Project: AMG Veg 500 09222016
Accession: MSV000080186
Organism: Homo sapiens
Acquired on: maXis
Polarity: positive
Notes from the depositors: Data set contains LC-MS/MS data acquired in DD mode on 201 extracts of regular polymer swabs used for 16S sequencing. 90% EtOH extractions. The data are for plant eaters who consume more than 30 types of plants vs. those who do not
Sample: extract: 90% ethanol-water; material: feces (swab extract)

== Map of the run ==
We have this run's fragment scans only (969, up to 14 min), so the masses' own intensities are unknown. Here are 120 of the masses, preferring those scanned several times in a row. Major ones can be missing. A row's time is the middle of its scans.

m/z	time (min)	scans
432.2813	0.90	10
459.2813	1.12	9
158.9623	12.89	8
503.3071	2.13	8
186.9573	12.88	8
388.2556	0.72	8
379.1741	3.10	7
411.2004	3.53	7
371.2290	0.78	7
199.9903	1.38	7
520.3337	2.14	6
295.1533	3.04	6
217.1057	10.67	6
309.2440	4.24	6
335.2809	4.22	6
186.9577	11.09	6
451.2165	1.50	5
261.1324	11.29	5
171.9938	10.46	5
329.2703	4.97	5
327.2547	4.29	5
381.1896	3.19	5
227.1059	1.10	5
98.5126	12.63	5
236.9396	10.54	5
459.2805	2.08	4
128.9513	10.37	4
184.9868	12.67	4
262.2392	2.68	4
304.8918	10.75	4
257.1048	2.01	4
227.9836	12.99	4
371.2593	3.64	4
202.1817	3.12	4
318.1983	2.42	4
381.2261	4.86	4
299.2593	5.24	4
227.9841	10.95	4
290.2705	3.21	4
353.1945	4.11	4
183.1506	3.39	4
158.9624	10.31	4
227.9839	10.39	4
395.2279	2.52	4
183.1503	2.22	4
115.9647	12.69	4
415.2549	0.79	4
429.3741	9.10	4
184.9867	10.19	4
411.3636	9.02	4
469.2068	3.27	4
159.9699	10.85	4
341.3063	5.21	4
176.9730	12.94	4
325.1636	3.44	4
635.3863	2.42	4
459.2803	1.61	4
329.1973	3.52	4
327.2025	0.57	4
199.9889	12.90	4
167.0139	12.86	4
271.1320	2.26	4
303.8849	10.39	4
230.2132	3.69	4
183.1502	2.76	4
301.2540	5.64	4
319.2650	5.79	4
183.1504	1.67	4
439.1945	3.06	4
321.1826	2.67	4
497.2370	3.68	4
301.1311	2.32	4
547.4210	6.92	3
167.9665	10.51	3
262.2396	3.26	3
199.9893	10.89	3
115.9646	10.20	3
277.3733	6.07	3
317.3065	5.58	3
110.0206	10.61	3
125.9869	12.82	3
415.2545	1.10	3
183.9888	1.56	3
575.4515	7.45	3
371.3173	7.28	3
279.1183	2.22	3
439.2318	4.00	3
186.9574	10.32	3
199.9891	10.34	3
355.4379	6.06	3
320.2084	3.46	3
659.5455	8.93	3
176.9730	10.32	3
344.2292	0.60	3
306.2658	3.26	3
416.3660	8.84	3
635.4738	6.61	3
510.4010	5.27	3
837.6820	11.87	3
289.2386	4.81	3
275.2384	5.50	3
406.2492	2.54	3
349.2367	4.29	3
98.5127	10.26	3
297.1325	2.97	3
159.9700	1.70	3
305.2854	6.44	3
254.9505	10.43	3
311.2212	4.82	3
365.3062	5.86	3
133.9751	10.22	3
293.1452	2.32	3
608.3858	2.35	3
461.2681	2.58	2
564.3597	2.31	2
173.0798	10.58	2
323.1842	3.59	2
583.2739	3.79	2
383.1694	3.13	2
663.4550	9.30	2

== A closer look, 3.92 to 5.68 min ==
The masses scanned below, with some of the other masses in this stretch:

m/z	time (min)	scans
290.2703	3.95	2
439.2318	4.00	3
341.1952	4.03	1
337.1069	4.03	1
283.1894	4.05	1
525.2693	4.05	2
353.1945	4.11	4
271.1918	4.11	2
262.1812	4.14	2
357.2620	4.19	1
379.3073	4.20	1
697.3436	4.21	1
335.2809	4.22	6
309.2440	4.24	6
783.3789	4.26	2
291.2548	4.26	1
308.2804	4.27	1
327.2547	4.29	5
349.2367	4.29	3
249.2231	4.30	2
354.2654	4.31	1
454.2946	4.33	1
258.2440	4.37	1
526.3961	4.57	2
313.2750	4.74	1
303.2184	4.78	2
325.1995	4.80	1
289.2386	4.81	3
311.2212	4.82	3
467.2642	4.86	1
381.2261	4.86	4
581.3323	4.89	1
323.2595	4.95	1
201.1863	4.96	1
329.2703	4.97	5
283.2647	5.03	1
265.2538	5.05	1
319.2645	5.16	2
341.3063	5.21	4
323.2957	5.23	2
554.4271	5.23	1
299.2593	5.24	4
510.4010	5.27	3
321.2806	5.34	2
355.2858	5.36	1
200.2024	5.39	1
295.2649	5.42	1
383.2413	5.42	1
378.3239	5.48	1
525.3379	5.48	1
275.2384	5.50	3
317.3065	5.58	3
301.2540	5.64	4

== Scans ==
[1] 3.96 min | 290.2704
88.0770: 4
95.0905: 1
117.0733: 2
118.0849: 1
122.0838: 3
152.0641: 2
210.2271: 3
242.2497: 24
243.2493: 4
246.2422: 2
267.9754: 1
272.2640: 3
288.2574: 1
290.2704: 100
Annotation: Likely formula C16H35NO3 ([M+H]+, ion C16H36NO3+). This scan alone may not settle the call. Estimated probability 0.71.
Annotated peaks:
  m/z 88.0770 C4H10NO+
  m/z 242.2497 C15H32NO+
  m/z 246.2422 C14H32NO2+
  m/z 290.2704 C16H36NO3+ (precursor)

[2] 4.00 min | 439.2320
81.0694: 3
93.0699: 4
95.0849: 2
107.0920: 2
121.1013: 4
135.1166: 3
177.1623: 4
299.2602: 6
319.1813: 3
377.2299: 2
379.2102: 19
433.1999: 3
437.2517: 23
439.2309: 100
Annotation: Likely formula C21H36O8 ([M+Na]+, ion C21H36NaO8+). Estimated probability 0.93.
Annotated peaks:
  m/z 81.0694 C6H9+
  m/z 93.0699 C7H9+
  m/z 95.0849 C7H11+
  m/z 121.1013 C9H13+
  m/z 135.1166 C10H15+
  m/z 299.2602 C18H35O3+
  m/z 377.2299 C20H34NaO5+
  m/z 379.2102 C19H32NaO6+
  m/z 439.2309 C21H36NaO8+ (precursor)

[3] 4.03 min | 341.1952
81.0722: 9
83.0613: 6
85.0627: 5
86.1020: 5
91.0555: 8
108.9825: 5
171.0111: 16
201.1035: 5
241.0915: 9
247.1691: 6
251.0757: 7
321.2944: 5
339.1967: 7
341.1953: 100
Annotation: Ion formula probably C18H29O6+. This spectrum alone may not be enough to confirm it.

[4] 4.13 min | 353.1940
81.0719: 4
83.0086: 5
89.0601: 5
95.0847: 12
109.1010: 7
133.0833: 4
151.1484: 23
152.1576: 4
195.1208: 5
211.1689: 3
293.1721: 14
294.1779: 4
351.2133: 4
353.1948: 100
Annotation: Likely formula C17H30O6 ([M+Na]+, ion C17H30NaO6+). Estimated probability 0.94.
Annotated peaks:
  m/z 89.0601 C4H9O2+
  m/z 95.0847 C7H11+
  m/z 109.1010 C8H13+
  m/z 151.1484 C11H19+
  m/z 293.1721 C15H26NaO4+
  m/z 353.1948 C17H30NaO6+ (precursor)
Possible structures for C17H30O6 [M+Na]+ (probability):
  CCCCCCCCC(OC(C)=O)C(COC(C)=O)OC(C)=O (in silico), p=0.05
  2,2-bis(acetyloxymethyl)nonyl acetate, CCCCCCCC(COC(C)=O)(COC(C)=O)COC(C)=O, p=0.05
  something else, p=0.90

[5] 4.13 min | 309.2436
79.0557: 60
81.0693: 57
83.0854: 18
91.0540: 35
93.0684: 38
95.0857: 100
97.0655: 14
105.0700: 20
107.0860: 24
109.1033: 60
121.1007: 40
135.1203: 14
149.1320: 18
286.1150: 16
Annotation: Ion formula C19H33O3+; adduct and structure open. Estimated probability 1.00.
Annotated peaks:
  m/z 81.0693 C6H9+
  m/z 83.0854 C6H11+
  m/z 91.0540 C7H7+
  m/z 95.0857 C7H11+
  m/z 97.0655 C6H9O+
  m/z 105.0700 C8H9+
  m/z 107.0860 C8H11+
  m/z 121.1007 C9H13+
  m/z 149.1320 C11H17+
Possible structures for C19H34O4 [M+H-H2O]+ (probability):
  Avocadyne Acetate, C#CCCCCCCCCCCCC(O)CC(O)COC(C)=O, p=0.11
  something else, p=0.89

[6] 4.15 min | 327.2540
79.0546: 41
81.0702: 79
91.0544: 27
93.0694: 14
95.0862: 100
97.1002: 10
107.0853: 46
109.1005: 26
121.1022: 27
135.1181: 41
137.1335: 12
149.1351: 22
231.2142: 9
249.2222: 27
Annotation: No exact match. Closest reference: Avocadene 2-acetate, C=CCCCCCCCCCCCC(O)CC(CO)OC(C)=O ([M+H-H2O]+ 311.2581), shifted by +15.9949 (+O). (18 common, 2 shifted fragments) That gives C19H35O4+. Treat the relationship as a lead only.
Annotated peaks:
  m/z 79.0546 C6H7+
  m/z 81.0702 C6H9+
  m/z 91.0544 C7H7+
  m/z 93.0694 C7H9+
  m/z 95.0862 C7H11+
  m/z 107.0853 C8H11+
  m/z 109.1005 C8H13+
  m/z 121.1022 C9H13+
  m/z 135.1181 C10H15+
  m/z 137.1335 C10H17+
  m/z 249.2222 C17H29O+

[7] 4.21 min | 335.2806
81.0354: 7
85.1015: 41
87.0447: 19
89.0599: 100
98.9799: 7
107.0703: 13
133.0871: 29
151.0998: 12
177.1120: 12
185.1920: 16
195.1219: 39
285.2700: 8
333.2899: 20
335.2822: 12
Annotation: Likely formula C18H38O5 ([M+H]+, ion C18H39O5+). This scan alone may not settle the call. Estimated probability 0.80.
Annotated peaks:
  m/z 85.1015 C6H13+
  m/z 87.0447 C4H7O2+
  m/z 107.0703 C4H11O3+
  m/z 335.2822 C18H39O5+ (precursor)
Possible structures for C18H38O5 [M+H]+ (probability):
  2-[2-[2-(2-decoxyethoxy)ethoxy]ethoxy]ethanol, CCCCCCCCCCOCCOCCOCCOCCO, p=0.31
  2-[2-[2-[2-(3-methylnonoxy)ethoxy]ethoxy]ethoxy]ethanol, CCCCCCC(C)CCOCCOCCOCCOCCO, p=0.04
  2-[2-[2-[2-(2-methylnonoxy)ethoxy]ethoxy]ethoxy]ethanol, CCCCCCCC(C)COCCOCCOCCOCCO, p=0.04
  something else, p=0.61

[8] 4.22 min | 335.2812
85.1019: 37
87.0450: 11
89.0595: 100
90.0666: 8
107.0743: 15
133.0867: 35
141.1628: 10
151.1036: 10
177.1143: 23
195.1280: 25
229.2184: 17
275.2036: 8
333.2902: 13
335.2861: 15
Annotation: Likely formula C18H38O5 ([M+H]+, ion C18H39O5+). Estimated probability 0.79.
Annotated peaks:
  m/z 85.1019 C6H13+
  m/z 87.0450 C4H7O2+
  m/z 229.2184 C14H29O2+
Possible structures for C18H38O5 [M+H]+ (probability):
  2-[2-[2-(2-decoxyethoxy)ethoxy]ethoxy]ethanol, CCCCCCCCCCOCCOCCOCCOCCO, p=0.38
  2-[2-[2-[2-(6-methylnonoxy)ethoxy]ethoxy]ethoxy]ethanol, CCCC(C)CCCCCOCCOCCOCCOCCO, p=0.05
  2-[2-[2-[2-(3-methylnonoxy)ethoxy]ethoxy]ethoxy]ethanol, CCCCCCC(C)CCOCCOCCOCCOCCO, p=0.05
  2-[2-[2-[2-(4-methylnonoxy)ethoxy]ethoxy]ethoxy]ethanol, CCCCCC(C)CCCOCCOCCOCCOCCO, p=0.04
  2-[2-[2-[2-(5-methylnonoxy)ethoxy]ethoxy]ethoxy]ethanol, CCCCC(C)CCCCOCCOCCOCCOCCO, p=0.03
  something else, p=0.45

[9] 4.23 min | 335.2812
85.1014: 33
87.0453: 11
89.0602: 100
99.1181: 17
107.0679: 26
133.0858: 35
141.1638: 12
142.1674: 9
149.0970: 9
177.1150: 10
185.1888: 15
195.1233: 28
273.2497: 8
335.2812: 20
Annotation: Likely formula C18H38O5 ([M+H]+, ion C18H39O5+). Estimated probability 0.81. Likely class: Organooxygen compounds.
Annotated peaks:
  m/z 85.1014 C6H13+
  m/z 87.0453 C4H7O2+
  m/z 99.1181 C7H15+
  m/z 141.1638 C10H21+
  m/z 149.0970 C10H13O+
  m/z 195.1233 C8H19O5+
  m/z 335.2812 C18H39O5+ (precursor)
Possible structures for C18H38O5 [M+H]+ (probability):
  2-[2-[2-(2-decoxyethoxy)ethoxy]ethoxy]ethanol, CCCCCCCCCCOCCOCCOCCOCCO, p=0.38
  2-[2-[2-[2-(3-methylnonoxy)ethoxy]ethoxy]ethoxy]ethanol, CCCCCCC(C)CCOCCOCCOCCOCCO, p=0.05
  2-[2-[2-[2-(2-methylnonoxy)ethoxy]ethoxy]ethoxy]ethanol, CCCCCCCC(C)COCCOCCOCCOCCO, p=0.05
  2-[2-[2-[2-(6-methylnonoxy)ethoxy]ethoxy]ethoxy]ethanol, CCCC(C)CCCCCOCCOCCOCCOCCO, p=0.04
  2-[2-[2-[2-(4-methylnonoxy)ethoxy]ethoxy]ethoxy]ethanol, CCCCCC(C)CCCOCCOCCOCCOCCO, p=0.03
  something else, p=0.45

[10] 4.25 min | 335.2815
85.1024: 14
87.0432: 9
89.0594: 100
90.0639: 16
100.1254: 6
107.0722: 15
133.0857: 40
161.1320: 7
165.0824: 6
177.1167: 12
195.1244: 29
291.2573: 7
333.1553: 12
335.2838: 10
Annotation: Likely formula C18H38O5 ([M+H]+, ion C18H39O5+). This scan alone may not settle the call. Estimated probability 0.75.
Annotated peaks:
  m/z 85.1024 C6H13+
  m/z 87.0432 C4H7O2+
  m/z 161.1320 C12H17+
  m/z 195.1244 C8H19O5+
  m/z 335.2838 C18H39O5+ (precursor)
Possible structures for C18H38O5 [M+H]+ (probability):
  2-[2-[2-(2-decoxyethoxy)ethoxy]ethoxy]ethanol, CCCCCCCCCCOCCOCCOCCOCCO, p=0.28
  2-[2-[2-[2-(3-methylnonoxy)ethoxy]ethoxy]ethoxy]ethanol, CCCCCCC(C)CCOCCOCCOCCOCCO, p=0.03
  2-[2-[2-[2-(2-methylnonoxy)ethoxy]ethoxy]ethoxy]ethanol, CCCCCCCC(C)COCCOCCOCCOCCO, p=0.03
  2-[2-[2-[2-(6-methylnonoxy)ethoxy]ethoxy]ethoxy]ethanol, CCCC(C)CCCCCOCCOCCOCCOCCO, p=0.03
  something else, p=0.63

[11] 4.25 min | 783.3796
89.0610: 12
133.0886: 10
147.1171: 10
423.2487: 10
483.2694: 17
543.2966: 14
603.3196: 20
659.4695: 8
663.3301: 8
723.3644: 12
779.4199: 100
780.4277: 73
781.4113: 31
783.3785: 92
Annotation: Losses from the precursor: C6H12O6 to 603.3196. Small ions: 147.1171 C11H15+, 89.0610 C4H9O2+.

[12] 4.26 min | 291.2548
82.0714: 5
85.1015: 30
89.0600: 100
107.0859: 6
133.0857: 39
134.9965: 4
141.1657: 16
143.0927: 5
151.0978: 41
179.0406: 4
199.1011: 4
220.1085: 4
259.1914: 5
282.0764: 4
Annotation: Likely formula C16H34O4 ([M+H]+, ion C16H35O4+). Estimated probability 0.95. Likely class: Organooxygen compounds.
Annotated peaks:
  m/z 85.1015 C6H13+
  m/z 107.0859 C8H11+
  m/z 151.0978 C6H15O4+

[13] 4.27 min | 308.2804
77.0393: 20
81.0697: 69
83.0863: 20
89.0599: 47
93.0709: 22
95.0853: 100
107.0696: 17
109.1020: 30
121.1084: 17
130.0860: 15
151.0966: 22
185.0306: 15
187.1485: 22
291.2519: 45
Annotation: Comes out with scan 12, and the two masses fit one molecule, C16H34O4, as [M+H]+ there and [M+NH4]+ here. That would make the ion C16H38NO4+.
Annotated peaks:
  m/z 77.0393 C6H5+
  m/z 81.0697 C6H9+
  m/z 83.0863 C6H11+
  m/z 93.0709 C7H9+
  m/z 95.0853 C7H11+
  m/z 107.0696 C4H11O3+
  m/z 109.1020 C8H13+
  m/z 151.0966 C6H15O4+
  m/z 291.2519 C16H35O4+

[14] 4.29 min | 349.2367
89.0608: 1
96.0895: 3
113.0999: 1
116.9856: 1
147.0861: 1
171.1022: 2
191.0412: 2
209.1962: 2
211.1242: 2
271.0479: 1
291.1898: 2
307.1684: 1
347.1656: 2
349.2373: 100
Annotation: Ion formula C19H34NaO4+; adduct and structure open. This ion alone may not settle the call.

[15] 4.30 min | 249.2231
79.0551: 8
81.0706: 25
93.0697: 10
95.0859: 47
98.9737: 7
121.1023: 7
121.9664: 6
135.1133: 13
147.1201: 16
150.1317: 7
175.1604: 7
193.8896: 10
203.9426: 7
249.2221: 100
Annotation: Ion formula probably C17H29O+. This scan alone may not settle the call.

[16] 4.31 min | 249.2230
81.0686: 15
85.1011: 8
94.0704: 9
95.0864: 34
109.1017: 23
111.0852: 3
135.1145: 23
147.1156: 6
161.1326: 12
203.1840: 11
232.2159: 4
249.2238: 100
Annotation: Ion formula probably C17H29O+. Estimated probability 0.78.
Annotated peaks:
  m/z 85.1011 C6H13+
  m/z 95.0864 C7H11+
  m/z 109.1017 C8H13+
  m/z 161.1326 C12H17+
  m/z 249.2238 C17H29O+ (precursor)
Possible structures for C17H28O [M+H]+ (probability):
  CC1CC(C2CC3CCC2(C)C3(C)C)CCC1=O, p=0.20
  sterol, OC1CCC2C(CCC3C4CCCC4CCC23)C1, p=0.08
  CC1CC2CCC1(CC1CCCCC1=O)C2(C)C, p=0.07
  something else, p=0.65

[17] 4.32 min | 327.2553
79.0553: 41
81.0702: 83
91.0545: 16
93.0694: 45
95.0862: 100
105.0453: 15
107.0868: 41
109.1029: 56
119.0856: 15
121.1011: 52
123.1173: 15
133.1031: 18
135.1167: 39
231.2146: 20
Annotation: Likely formula C19H34O4 ([M+H]+, ion C19H35O4+). Estimated probability 0.80.
Annotated peaks:
  m/z 79.0553 C6H7+
  m/z 81.0702 C6H9+
  m/z 91.0545 C7H7+
  m/z 93.0694 C7H9+
  m/z 95.0862 C7H11+
  m/z 107.0868 C8H11+
  m/z 119.0856 C9H11+
  m/z 121.1011 C9H13+
  m/z 123.1173 C9H15+
  m/z 135.1167 C10H15+

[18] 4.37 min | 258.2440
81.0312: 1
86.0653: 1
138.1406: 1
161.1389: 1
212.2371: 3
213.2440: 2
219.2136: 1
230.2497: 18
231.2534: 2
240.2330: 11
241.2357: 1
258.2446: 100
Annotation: Likely formula C15H31NO2 ([M+H]+, ion C15H32NO2+). Estimated probability 0.93.
Annotated peaks:
  m/z 212.2371 C14H30N+
  m/z 230.2497 C14H32NO+
  m/z 240.2330 C15H30NO+
  m/z 258.2446 C15H32NO2+ (precursor)

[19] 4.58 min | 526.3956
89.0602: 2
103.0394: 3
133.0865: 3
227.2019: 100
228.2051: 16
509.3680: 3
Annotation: Likely CCCCCCCCCCCC(=O)OCCOCCOCCOCCOCCOCCOCCO or a close isomer (C26H52O9, [M+NH4]+). Estimated probability 0.73. Likely class: Fatty Acyls.
Annotated peaks:
  m/z 227.2019 C14H27O2+

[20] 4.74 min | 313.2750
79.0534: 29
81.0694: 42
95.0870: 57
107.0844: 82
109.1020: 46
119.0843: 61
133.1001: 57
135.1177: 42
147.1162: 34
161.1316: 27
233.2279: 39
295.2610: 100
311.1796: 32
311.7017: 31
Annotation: Ion formula probably C19H37O3+. This ion alone may not settle the call.

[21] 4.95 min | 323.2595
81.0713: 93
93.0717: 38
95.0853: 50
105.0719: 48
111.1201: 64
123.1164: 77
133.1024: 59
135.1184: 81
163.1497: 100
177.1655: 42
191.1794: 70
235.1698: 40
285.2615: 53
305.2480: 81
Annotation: Likely formula C20H34O3 ([M+H]+, ion C20H35O3+). Estimated probability 0.84.
Annotated peaks:
  m/z 81.0713 C6H9+
  m/z 95.0853 C7H11+
  m/z 123.1164 C9H15+
  m/z 133.1024 C10H13+
  m/z 135.1184 C10H15+
  m/z 163.1497 C12H19+
  m/z 177.1655 C13H21+
  m/z 191.1794 C14H23+
  m/z 235.1698 C15H23O2+
  m/z 305.2480 C20H33O2+

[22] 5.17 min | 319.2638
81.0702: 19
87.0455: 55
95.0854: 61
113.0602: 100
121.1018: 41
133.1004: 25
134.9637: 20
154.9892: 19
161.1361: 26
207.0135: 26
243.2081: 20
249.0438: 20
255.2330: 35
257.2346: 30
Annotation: Ion formula C21H35O2+; adduct and structure open. Some main peaks are unassigned, so the spectrum may be mixed.

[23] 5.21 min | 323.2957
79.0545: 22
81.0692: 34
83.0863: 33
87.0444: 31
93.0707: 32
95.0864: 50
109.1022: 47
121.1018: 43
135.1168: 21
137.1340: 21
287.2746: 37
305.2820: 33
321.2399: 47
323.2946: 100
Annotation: Ion formula C21H39O2+; adduct and structure open. Estimated probability 0.99.
Annotated peaks:
  m/z 79.0545 C6H7+
  m/z 81.0692 C6H9+
  m/z 83.0863 C6H11+
  m/z 87.0444 C4H7O2+
  m/z 93.0707 C7H9+
  m/z 95.0864 C7H11+
  m/z 109.1022 C8H13+
  m/z 121.1018 C9H13+
  m/z 135.1168 C10H15+
  m/z 137.1340 C10H17+
  m/z 287.2746 C21H35+
  m/z 323.2946 C21H39O2+ (precursor)

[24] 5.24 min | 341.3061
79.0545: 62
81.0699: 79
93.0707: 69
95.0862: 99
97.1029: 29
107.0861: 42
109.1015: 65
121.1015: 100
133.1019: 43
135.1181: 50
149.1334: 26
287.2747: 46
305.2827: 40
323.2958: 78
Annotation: Level 3: related to the [M+H]+ ion of heptadeca-6,16-diene-1,2,4-triol, C=CCCCCCCCCC=CCC(O)CC(O)CO, with +C4H8 (+56.0626 Da). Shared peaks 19, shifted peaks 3. Formula C21H40O3, [M+H]+. The link is tentative.
Annotated peaks:
  m/z 79.0545 C6H7+
  m/z 81.0699 C6H9+
  m/z 93.0707 C7H9+
  m/z 95.0862 C7H11+
  m/z 107.0861 C8H11+
  m/z 109.1015 C8H13+
  m/z 121.1015 C9H13+
  m/z 133.1019 C10H13+
  m/z 135.1181 C10H15+
  m/z 149.1334 C11H17+
  m/z 287.2747 C21H35+
  m/z 305.2827 C21H37O+
  m/z 323.2958 C21H39O2+

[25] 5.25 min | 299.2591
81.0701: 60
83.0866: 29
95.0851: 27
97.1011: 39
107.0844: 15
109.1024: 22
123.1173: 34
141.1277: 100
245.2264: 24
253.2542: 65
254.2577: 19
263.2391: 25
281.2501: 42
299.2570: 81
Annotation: Ion formula C18H35O3+; adduct and structure open. Estimated probability 1.00.
Annotated peaks:
  m/z 81.0701 C6H9+
  m/z 83.0866 C6H11+
  m/z 95.0851 C7H11+
  m/z 97.1011 C7H13+
  m/z 109.1024 C8H13+
  m/z 123.1173 C9H15+
  m/z 141.1277 C9H17O+
  m/z 245.2264 C18H29+
  m/z 253.2542 C17H33O+
  m/z 263.2391 C18H31O+
  m/z 281.2501 C18H33O2+
  m/z 299.2570 C18H35O3+ (precursor)

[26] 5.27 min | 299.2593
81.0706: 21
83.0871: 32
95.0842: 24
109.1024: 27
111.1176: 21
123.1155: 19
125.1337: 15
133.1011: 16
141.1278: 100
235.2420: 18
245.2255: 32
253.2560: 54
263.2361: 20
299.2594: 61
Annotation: Likely formula C18H34O3 ([M+H]+, ion C18H35O3+). Estimated probability 0.74.
Annotated peaks:
  m/z 81.0706 C6H9+
  m/z 109.1024 C8H13+
  m/z 111.1176 C8H15+
  m/z 125.1337 C9H17+
  m/z 133.1011 C10H13+
  m/z 141.1278 C9H17O+
  m/z 235.2420 C17H31+
  m/z 245.2255 C18H29+
  m/z 263.2361 C18H31O+
  m/z 299.2594 C18H35O3+ (precursor)
Possible structures for C18H34O3 [M+H]+ (probability):
  10-Oxooctadecanoic acid, CCCCCCCCC(=O)CCCCCCCCC(=O)O, p=0.27
  FA 18:1+1O, CCCCCCCCC1OC1CCCCCCCC(=O)O, p=0.06
  something else, p=0.67

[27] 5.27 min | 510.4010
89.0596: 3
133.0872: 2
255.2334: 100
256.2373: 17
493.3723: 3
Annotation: [M+NH4]+ of C26H52O8; a weak lead is CCCCCCCCCCCCCC(=O)OCCOCCOCCOCCOCCOCCO or something close to it. Estimated probability 0.60. Likely class: Fatty Acyls.
Annotated peaks:
  m/z 255.2334 C16H31O2+

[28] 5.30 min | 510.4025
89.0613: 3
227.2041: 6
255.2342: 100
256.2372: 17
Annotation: [M+NH4]+ of C26H52O8; a weak lead is CCCCCCCCCCCCCC(=O)OCCOCCOCCOCCOCCOCCO or something close to it. Estimated probability 0.58. Likely class: Fatty Acyls.
Annotated peaks:
  m/z 255.2342 C16H31O2+

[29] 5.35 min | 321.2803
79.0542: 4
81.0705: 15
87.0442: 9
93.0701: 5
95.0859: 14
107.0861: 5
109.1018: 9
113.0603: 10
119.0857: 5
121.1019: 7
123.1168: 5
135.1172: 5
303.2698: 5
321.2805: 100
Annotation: Ion formula C21H37O2+; adduct and structure open. Estimated probability 1.00.
Annotated peaks:
  m/z 79.0542 C6H7+
  m/z 81.0705 C6H9+
  m/z 87.0442 C4H7O2+
  m/z 93.0701 C7H9+
  m/z 95.0859 C7H11+
  m/z 107.0861 C8H11+
  m/z 109.1018 C8H13+
  m/z 113.0603 C6H9O2+
  m/z 119.0857 C9H11+
  m/z 121.1019 C9H13+
  m/z 123.1168 C9H15+
  m/z 135.1172 C10H15+
  m/z 303.2698 C21H35O+
  m/z 321.2805 C21H37O2+ (precursor)

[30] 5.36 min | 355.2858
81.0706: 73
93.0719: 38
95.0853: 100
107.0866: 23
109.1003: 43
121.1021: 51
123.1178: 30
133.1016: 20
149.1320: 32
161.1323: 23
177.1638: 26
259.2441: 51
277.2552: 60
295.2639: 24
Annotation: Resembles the [M+H]+ spectrum of Avocadene 2-acetate (C=CCCCCCCCCCCCC(O)CC(CO)OC(C)=O, m/z 329.2686); the precursor differs by +C2H2. (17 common, 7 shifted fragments) Likely C21H38O4, observed as [M+H]+. The link is tentative.
Annotated peaks:
  m/z 81.0706 C6H9+
  m/z 95.0853 C7H11+
  m/z 107.0866 C8H11+
  m/z 121.1021 C9H13+
  m/z 123.1178 C9H15+
  m/z 133.1016 C10H13+
  m/z 149.1320 C11H17+
  m/z 161.1323 C12H17+
  m/z 177.1638 C13H21+
  m/z 259.2441 C19H31+
  m/z 277.2552 C19H33O+
  m/z 295.2639 C19H35O2+

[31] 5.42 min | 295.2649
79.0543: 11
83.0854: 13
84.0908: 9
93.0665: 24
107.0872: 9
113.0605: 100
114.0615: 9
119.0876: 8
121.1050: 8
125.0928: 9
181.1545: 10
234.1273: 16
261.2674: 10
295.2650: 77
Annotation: Ion formula probably C19H35O2+. This scan alone may not settle the call. Estimated probability 0.86.
Annotated peaks:
  m/z 79.0543 C6H7+
  m/z 83.0854 C6H11+
  m/z 113.0605 C6H9O2+
  m/z 295.2650 C19H35O2+ (precursor)

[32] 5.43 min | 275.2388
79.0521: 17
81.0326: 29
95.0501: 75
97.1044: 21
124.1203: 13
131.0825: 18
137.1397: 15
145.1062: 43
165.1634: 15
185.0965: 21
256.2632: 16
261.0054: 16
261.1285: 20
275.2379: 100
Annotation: Ion formula C19H31O+; adduct and structure open. This scan alone may not settle the call.

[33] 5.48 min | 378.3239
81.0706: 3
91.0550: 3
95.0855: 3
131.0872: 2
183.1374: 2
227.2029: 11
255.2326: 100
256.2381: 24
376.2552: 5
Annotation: Likely formula C20H40O5 ([M+NH4]+, ion C20H44NO5+). Some main peaks are unassigned, so the spectrum may be mixed.

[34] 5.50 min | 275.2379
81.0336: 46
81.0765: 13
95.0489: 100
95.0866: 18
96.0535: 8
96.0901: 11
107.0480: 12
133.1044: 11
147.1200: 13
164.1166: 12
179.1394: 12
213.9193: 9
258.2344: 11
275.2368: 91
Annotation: Ion formula probably C19H31O+. Estimated probability 0.79.
Annotated peaks:
  m/z 81.0336 C5H5O+
  m/z 95.0489 C6H7O+
  m/z 95.0866 C7H11+
  m/z 258.2344 C19H30+•
  m/z 275.2368 C19H31O+ (precursor)

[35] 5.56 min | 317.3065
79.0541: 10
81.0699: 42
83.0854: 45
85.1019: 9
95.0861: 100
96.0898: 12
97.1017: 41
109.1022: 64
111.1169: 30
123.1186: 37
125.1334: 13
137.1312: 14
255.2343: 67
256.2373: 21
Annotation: Likely formula C19H40O3 ([M+H]+, ion C19H41O3+). Estimated probability 0.98. Likely class: Fatty Acyls.
Annotated peaks:
  m/z 79.0541 C6H7+
  m/z 81.0699 C6H9+
  m/z 83.0854 C6H11+
  m/z 85.1019 C6H13+
  m/z 95.0861 C7H11+
  m/z 97.1017 C7H13+
  m/z 109.1022 C8H13+
  m/z 111.1169 C8H15+
  m/z 125.1334 C9H17+
  m/z 255.2343 C16H31O2+

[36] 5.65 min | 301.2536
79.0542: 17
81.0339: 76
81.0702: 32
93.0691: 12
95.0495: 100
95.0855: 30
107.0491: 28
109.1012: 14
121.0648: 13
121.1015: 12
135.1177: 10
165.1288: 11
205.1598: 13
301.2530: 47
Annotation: Ion formula C21H33O+; adduct and structure open. Estimated probability 0.99.
Annotated peaks:
  m/z 79.0542 C6H7+
  m/z 81.0339 C5H5O+
  m/z 81.0702 C6H9+
  m/z 93.0691 C7H9+
  m/z 95.0495 C6H7O+
  m/z 95.0855 C7H11+
  m/z 107.0491 C7H7O+
  m/z 109.1012 C8H13+
  m/z 121.0648 C8H9O+
  m/z 121.1015 C9H13+
  m/z 135.1177 C10H15+
  m/z 165.1288 C11H17O+
  m/z 205.1598 C14H21O+
  m/z 301.2530 C21H33O+ (precursor)
Possible structures (probability):
  2-[(1E,8Z,11Z)-heptadeca-1,8,11-trienyl]furan, CCCCCC=CCC=CCCCCCC=Cc1ccco1 as [M+H]+, p=0.44
  1,4-Epoxy-16-hydroxyheneicos-1,3,12,14-tetraene, CCCCCC(O)C=CC=CCCCCCCCc1ccco1 as [M+H-H2O]+, p=0.09
  something else, p=0.47

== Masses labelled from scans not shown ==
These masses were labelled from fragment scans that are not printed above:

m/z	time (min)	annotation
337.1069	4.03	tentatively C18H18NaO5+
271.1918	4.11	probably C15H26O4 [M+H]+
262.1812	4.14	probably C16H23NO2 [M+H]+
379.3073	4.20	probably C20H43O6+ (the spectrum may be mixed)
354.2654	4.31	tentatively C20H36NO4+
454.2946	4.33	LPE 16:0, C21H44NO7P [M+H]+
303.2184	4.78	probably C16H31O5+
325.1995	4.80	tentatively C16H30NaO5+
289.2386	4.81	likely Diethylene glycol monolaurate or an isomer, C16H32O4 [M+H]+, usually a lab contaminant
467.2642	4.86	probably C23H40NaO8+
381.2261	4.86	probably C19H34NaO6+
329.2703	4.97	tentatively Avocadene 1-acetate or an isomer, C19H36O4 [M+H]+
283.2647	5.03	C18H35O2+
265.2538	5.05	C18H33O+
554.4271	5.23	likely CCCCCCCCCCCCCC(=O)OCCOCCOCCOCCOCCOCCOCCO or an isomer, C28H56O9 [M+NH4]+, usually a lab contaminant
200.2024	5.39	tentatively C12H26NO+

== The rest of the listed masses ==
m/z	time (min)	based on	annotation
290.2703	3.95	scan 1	probably C16H35NO3 [M+H]+
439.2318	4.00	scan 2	probably C21H36O8 [M+Na]+
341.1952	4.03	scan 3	tentatively C18H29O6+
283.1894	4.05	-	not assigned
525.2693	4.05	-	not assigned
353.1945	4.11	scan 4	probably C17H30O6 [M+Na]+
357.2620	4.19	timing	probably [M+Na]+ of the molecule that gives 335.2809 (C18H38O5)
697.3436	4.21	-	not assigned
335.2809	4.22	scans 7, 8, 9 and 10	probably C18H38O5 [M+H]+
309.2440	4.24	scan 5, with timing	probably [M+H-H2O]+ of the molecule that gives 327.2547 (C19H34O4)
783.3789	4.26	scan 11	not assigned
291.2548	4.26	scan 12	probably C16H34O4 [M+H]+
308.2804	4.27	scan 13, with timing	probably [M+NH4]+ of the molecule that gives 291.2548 (C16H34O4)
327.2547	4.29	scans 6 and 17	probably C19H34O4 [M+H]+
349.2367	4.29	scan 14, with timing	probably [M+Na]+ of the molecule that gives 327.2547 (C19H34O4)
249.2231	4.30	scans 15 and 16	tentatively C17H29O+
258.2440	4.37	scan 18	probably C15H31NO2 [M+H]+
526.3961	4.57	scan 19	likely CCCCCCCCCCCC(=O)OCCOCCOCCOCCOCCOCCOCCO or an isomer, C26H52O9 [M+NH4]+, usually a lab contaminant
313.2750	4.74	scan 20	tentatively C19H37O3+
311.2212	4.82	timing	probably [M+Na]+ of the molecule that gives 289.2386 (likely Diethylene glycol monolaurate or an isomer), usually a lab contaminant
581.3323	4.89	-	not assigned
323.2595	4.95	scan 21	probably C20H34O3 [M+H]+
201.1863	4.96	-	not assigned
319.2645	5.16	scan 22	probably C21H35O2+ (the spectrum may be mixed)
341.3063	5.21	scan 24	probably C21H40O3 [M+H]+
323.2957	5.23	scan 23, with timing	probably [M+H-H2O]+ of the molecule that gives 341.3063 (C21H40O3)
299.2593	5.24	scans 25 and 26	probably C18H34O3 [M+H]+
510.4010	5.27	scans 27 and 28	tentatively CCCCCCCCCCCCCC(=O)OCCOCCOCCOCCOCCOCCO or an isomer, C26H52O8 [M+NH4]+, usually a lab contaminant
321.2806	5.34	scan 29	C21H37O2+
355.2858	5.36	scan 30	probably C21H38O4 [M+H]+
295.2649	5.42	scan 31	tentatively C19H35O2+
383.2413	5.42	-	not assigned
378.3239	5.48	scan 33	probably C20H40O5 [M+NH4]+ (the spectrum may be mixed)
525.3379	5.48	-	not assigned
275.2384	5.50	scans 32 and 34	probably C19H31O+
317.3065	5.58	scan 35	probably C19H40O3 [M+H]+
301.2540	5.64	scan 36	C21H33O+

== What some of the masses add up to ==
- At 4.22 min, 2 masses probably come from one molecule, C18H38O5: 335.2809 [M+H]+ and 357.2620 [M+Na]+.
- At 4.26 min, 2 masses probably come from one molecule, C16H34O4: 291.2548 [M+H]+ and 308.2804 [M+NH4]+.
- At 4.29 min, 3 masses probably come from one molecule, C19H34O4: 327.2547 [M+H]+, 349.2367 [M+Na]+ and 309.2440 [M+H-H2O]+.
- At 4.81 min, 2 masses probably come from one molecule, likely Diethylene glycol monolaurate or an isomer (C16H32O4), usually a lab contaminant: 289.2386 [M+H]+ and 311.2212 [M+Na]+.
- At 5.21 min, 2 masses probably come from one molecule, C21H40O3: 341.3063 [M+H]+ and 323.2957 [M+H-H2O]+.